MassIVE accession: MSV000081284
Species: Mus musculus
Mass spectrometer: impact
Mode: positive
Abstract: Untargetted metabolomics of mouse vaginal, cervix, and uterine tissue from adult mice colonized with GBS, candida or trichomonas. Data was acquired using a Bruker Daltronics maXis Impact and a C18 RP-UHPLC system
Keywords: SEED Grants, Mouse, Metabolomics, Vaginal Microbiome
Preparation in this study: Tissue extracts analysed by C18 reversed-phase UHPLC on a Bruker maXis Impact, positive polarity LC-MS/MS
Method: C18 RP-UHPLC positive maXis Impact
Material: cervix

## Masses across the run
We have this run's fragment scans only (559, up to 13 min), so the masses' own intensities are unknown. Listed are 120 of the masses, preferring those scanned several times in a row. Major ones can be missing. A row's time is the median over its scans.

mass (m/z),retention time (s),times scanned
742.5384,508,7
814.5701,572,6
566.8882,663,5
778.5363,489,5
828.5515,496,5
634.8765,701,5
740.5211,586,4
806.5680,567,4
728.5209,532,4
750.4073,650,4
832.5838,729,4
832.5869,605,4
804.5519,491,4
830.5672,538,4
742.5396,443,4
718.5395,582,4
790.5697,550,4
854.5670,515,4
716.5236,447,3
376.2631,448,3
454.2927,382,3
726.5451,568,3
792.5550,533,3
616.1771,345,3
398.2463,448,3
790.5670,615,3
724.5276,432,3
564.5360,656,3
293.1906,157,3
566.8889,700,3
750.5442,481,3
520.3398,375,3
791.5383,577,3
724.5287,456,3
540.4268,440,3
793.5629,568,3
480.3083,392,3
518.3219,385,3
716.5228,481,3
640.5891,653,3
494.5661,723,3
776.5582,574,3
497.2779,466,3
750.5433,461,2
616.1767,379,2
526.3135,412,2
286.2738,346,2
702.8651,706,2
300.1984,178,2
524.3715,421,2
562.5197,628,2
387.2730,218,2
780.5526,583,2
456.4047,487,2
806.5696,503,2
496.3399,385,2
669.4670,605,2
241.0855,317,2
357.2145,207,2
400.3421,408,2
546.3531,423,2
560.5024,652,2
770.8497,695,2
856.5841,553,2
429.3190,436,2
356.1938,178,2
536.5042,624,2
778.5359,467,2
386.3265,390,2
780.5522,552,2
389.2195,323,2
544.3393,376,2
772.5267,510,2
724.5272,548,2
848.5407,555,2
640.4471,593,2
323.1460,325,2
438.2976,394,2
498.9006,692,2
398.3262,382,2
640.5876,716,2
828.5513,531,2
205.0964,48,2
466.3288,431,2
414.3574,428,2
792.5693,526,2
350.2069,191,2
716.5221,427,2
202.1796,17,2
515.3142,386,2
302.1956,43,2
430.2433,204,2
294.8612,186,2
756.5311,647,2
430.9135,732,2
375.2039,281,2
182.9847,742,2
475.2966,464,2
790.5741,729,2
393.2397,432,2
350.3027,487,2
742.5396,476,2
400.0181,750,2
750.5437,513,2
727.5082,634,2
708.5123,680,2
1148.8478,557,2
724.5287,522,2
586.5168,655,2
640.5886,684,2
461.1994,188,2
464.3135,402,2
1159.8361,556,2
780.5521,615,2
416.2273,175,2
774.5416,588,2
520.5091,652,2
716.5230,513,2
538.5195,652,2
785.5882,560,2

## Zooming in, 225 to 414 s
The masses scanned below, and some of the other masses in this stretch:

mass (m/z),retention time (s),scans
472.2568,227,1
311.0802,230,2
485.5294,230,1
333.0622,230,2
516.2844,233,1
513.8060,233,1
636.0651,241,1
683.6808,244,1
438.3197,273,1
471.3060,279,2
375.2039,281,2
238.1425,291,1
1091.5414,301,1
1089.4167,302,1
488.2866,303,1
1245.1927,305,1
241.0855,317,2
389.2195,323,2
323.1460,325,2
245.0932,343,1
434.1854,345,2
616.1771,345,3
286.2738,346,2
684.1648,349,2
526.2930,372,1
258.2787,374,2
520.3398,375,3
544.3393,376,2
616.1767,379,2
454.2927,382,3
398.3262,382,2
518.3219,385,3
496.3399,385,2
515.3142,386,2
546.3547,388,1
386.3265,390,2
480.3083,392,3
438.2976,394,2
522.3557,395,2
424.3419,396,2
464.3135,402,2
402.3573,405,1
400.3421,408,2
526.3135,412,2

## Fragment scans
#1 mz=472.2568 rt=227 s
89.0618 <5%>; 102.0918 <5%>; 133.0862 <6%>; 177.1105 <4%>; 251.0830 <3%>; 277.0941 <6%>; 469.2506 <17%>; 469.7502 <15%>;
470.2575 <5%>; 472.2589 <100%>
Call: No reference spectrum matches. Formula: undetermined. By mass alone: 133.0862 C6H13O3+, 102.0918 C5H12NO+. Often a marker: 133.0862 (polyethylene glycol unit); isomers are possible.

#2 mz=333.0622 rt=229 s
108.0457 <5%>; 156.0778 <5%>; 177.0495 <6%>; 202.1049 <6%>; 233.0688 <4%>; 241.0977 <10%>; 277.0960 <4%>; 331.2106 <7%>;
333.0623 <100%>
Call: The ion is C12H14N4NaO4S+. A better scan would help confirm this.

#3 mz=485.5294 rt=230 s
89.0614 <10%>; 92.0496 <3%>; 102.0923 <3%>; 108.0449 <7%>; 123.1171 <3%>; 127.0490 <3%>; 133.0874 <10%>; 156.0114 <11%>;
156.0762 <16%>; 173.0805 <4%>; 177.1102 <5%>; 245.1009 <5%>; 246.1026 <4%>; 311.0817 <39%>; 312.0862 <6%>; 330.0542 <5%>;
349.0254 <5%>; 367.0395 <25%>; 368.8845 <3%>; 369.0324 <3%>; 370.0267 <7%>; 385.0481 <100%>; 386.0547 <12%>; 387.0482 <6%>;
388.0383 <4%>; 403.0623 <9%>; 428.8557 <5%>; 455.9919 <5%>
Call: Reads as inorganic or metal-containing ion. A better scan would help confirm this.

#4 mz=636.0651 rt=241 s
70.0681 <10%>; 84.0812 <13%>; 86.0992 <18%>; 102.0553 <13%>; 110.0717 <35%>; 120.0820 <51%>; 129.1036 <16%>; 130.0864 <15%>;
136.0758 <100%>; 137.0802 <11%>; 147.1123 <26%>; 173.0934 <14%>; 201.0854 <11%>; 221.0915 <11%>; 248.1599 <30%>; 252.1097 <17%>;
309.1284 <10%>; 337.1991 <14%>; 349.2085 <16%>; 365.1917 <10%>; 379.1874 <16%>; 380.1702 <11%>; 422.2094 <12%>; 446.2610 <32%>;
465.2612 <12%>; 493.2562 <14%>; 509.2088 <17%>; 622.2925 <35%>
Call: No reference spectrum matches. Formula: undetermined. By mass alone: 147.1123 C6H15N2O2+, 136.0758 C8H10NO+, 130.0864 C6H12NO2+, 102.0553 C4H8NO2+, 84.0812 C5H10N+. Often a marker: 136.0758 (tyrosine immonium); isomers are possible.

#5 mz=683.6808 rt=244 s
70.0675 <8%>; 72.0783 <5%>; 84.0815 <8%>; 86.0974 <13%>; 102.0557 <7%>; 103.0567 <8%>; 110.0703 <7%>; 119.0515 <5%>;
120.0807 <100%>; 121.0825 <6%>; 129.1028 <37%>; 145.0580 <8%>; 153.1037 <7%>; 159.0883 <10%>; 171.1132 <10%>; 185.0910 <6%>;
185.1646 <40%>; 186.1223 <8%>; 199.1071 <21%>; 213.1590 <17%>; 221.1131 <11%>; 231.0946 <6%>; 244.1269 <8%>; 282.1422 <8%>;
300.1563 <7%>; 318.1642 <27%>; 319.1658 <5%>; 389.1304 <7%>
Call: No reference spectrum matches. Ranked ion formulas (unconfirmed): C46H87N2O+ 0.23. By mass alone: 129.1028 C6H13N2O+, 120.0807 C8H10N+, 102.0557 C4H8NO2+, 84.0815 C5H10N+. Often a marker: 120.0807 (phenylalanine immonium); isomers are possible.

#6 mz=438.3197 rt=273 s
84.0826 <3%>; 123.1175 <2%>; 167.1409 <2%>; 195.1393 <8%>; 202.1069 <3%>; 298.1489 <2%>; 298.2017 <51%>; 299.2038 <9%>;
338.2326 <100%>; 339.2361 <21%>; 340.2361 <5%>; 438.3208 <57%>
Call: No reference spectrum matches. Ranked ion formulas (unconfirmed): C25H44NO5+ 0.22.

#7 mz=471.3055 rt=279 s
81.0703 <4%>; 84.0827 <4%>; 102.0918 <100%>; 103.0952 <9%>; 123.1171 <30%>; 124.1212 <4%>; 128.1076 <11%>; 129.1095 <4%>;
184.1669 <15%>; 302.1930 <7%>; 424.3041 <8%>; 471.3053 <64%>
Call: Likely formula C24H42N2O7 ([M+H]+, ion C24H43N2O7+).
Peaks: 471.3053: precursor | 128.1076: C7H14NO+ | 123.1171: C9H15+ | 102.0918: C5H12NO+ | 81.0703: C6H9+

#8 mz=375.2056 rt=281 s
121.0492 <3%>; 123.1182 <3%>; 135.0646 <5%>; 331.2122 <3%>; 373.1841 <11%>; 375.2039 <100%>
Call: Ion formula probably C22H28N2NaO2+.

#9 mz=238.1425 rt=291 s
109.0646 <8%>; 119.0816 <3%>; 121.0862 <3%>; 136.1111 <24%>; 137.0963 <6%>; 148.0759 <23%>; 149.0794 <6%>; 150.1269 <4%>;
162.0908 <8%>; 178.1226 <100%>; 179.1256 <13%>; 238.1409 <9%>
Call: Likely formula C13H19NO3 ([M+H]+, ion C13H20NO3+).
Peaks: 238.1409: precursor | 178.1226: C11H16NO+ loss of C2H4O2 | 162.0908: C10H12NO+ loss of C3H8O2 | 148.0759: C9H10NO+ loss of C4H10O2 | 137.0963: C9H13O+ | 136.1111: C9H14N+ | 109.0646: C7H9O+

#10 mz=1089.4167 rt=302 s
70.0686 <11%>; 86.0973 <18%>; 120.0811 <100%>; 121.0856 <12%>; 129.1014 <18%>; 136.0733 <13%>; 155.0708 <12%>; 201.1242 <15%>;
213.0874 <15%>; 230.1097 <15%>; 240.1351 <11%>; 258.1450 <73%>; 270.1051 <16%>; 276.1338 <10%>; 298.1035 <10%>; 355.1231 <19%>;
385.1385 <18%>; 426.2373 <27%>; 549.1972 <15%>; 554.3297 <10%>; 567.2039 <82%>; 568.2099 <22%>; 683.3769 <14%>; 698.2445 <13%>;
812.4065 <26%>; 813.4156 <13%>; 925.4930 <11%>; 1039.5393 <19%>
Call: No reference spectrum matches. Formula: undetermined. By mass alone: 155.0708 C8H11O3+, 120.0811 C8H10N+. Often a marker: 120.0811 (phenylalanine immonium); isomers are possible.

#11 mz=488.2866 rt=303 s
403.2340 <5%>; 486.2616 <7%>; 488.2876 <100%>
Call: Ion formula probably C28H39N3NaO3+. A better scan would help confirm this.

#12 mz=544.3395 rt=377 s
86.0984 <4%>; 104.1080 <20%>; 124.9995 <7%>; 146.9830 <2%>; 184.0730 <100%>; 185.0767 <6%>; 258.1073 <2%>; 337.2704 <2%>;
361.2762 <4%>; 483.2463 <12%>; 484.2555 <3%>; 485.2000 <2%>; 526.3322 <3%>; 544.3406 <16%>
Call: Likely the lipid LPC 20:4 (C28H50NO7P, [M+H]+).
Peaks: 544.3406: precursor | 124.9995: C2H6O4P+

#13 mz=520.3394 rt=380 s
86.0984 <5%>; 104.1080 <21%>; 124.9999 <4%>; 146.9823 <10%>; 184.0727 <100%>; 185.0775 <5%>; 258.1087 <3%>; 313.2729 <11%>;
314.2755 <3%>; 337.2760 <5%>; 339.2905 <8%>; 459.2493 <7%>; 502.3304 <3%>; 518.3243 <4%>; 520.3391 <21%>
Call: A weak lead: LPC 18:2, C26H50NO7P, [M+H]+.
Peaks: 520.3391: precursor | 339.2905: C21H39O3+ | 313.2729: C19H37O3+

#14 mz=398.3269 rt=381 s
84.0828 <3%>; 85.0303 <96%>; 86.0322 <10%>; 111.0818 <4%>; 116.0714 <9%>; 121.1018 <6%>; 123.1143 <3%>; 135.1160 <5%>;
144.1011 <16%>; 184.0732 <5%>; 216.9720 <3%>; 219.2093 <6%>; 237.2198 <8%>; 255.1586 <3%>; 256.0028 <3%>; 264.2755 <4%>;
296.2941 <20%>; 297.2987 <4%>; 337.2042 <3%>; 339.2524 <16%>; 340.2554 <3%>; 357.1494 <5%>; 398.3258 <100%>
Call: The ion is C23H44NO4+. A better scan would help confirm this.

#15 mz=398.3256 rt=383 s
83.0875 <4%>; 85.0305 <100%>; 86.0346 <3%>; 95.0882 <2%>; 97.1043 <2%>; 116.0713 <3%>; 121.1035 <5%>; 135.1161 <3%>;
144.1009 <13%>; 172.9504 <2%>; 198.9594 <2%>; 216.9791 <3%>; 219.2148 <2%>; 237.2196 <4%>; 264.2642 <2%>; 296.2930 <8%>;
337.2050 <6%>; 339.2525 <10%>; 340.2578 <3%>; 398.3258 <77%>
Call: The ion is C23H44NO4+. A better scan would help confirm this. Some main peaks are unassigned, so the spectrum may be mixed.

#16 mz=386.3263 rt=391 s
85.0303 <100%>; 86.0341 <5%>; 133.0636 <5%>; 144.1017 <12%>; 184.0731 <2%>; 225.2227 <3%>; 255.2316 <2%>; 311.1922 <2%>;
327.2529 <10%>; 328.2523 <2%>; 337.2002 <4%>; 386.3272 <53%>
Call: Ion formula probably C22H44NO4+. A better scan would help confirm this. Some main peaks are unassigned, so the spectrum may be mixed.

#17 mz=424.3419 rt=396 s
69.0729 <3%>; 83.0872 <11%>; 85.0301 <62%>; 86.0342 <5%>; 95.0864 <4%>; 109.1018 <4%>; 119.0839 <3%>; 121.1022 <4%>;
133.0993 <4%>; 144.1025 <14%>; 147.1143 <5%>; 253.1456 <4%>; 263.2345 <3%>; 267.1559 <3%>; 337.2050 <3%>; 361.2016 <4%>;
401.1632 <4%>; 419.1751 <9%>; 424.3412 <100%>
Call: The ion is C25H46NO4+. A better scan would help confirm this.

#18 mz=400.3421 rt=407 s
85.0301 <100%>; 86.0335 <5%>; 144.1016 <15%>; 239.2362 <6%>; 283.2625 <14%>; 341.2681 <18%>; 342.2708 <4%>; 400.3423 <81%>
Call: The ion is C23H46NO4+. A better scan would help confirm this.

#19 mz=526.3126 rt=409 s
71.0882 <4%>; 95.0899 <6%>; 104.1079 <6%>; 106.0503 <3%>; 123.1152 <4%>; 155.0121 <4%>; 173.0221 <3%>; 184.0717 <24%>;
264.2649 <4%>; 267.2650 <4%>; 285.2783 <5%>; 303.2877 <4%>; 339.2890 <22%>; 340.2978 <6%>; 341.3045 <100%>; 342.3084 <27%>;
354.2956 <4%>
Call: The ion is C24H49NO9P+. A better scan would help confirm this.
Peaks: 341.3045: C21H41O3+ | 339.2890: C21H39O3+ | 285.2783: C18H37O2+ | 104.1079: C5H14NO+

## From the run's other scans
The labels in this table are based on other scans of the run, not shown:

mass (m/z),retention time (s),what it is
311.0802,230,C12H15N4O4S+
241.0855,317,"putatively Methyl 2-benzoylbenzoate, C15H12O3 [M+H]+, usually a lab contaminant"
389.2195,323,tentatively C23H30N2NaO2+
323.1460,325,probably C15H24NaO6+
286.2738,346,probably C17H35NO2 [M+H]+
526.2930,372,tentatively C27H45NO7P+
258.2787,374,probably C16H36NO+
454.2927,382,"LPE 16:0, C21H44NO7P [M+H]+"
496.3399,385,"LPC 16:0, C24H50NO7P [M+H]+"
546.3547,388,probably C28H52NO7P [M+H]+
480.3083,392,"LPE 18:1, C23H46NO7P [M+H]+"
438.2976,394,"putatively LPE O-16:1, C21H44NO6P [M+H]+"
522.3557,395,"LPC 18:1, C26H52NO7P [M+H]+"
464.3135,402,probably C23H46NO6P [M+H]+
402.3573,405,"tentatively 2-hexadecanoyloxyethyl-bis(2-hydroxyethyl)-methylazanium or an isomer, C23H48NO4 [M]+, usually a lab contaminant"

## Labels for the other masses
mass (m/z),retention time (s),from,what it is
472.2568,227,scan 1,unknown
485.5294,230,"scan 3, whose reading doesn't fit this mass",unknown
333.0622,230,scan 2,probably C12H14N4NaO4S+
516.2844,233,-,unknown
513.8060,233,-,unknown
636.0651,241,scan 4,unknown
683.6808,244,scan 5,unknown
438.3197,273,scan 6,unknown
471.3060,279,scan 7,probably C24H42N2O7 [M+H]+
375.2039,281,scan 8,tentatively C22H28N2NaO2+
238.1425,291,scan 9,probably C13H19NO3 [M+H]+
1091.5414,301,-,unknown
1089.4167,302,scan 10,unknown
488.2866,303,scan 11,tentatively C28H39N3NaO3+
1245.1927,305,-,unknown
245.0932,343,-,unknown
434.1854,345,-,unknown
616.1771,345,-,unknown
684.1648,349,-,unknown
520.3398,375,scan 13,"tentatively LPC 18:2, C26H50NO7P [M+H]+"
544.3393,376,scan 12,"likely LPC 20:4, C28H50NO7P [M+H]+"
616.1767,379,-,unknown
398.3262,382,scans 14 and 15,probably C23H44NO4+
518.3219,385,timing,probably [M+Na]+ of the molecule that gives 496.3399 (LPC 16:0)
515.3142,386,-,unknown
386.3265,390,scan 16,tentatively C22H44NO4+ (the spectrum may be mixed)
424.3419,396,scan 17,probably C25H46NO4+
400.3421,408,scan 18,probably C23H46NO4+
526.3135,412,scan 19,probably C24H49NO9P+

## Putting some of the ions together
- At 385 s, 2 masses probably come from one molecule, LPC 16:0 (C24H50NO7P): 496.3399 [M+H]+ and 518.3219 [M+Na]+.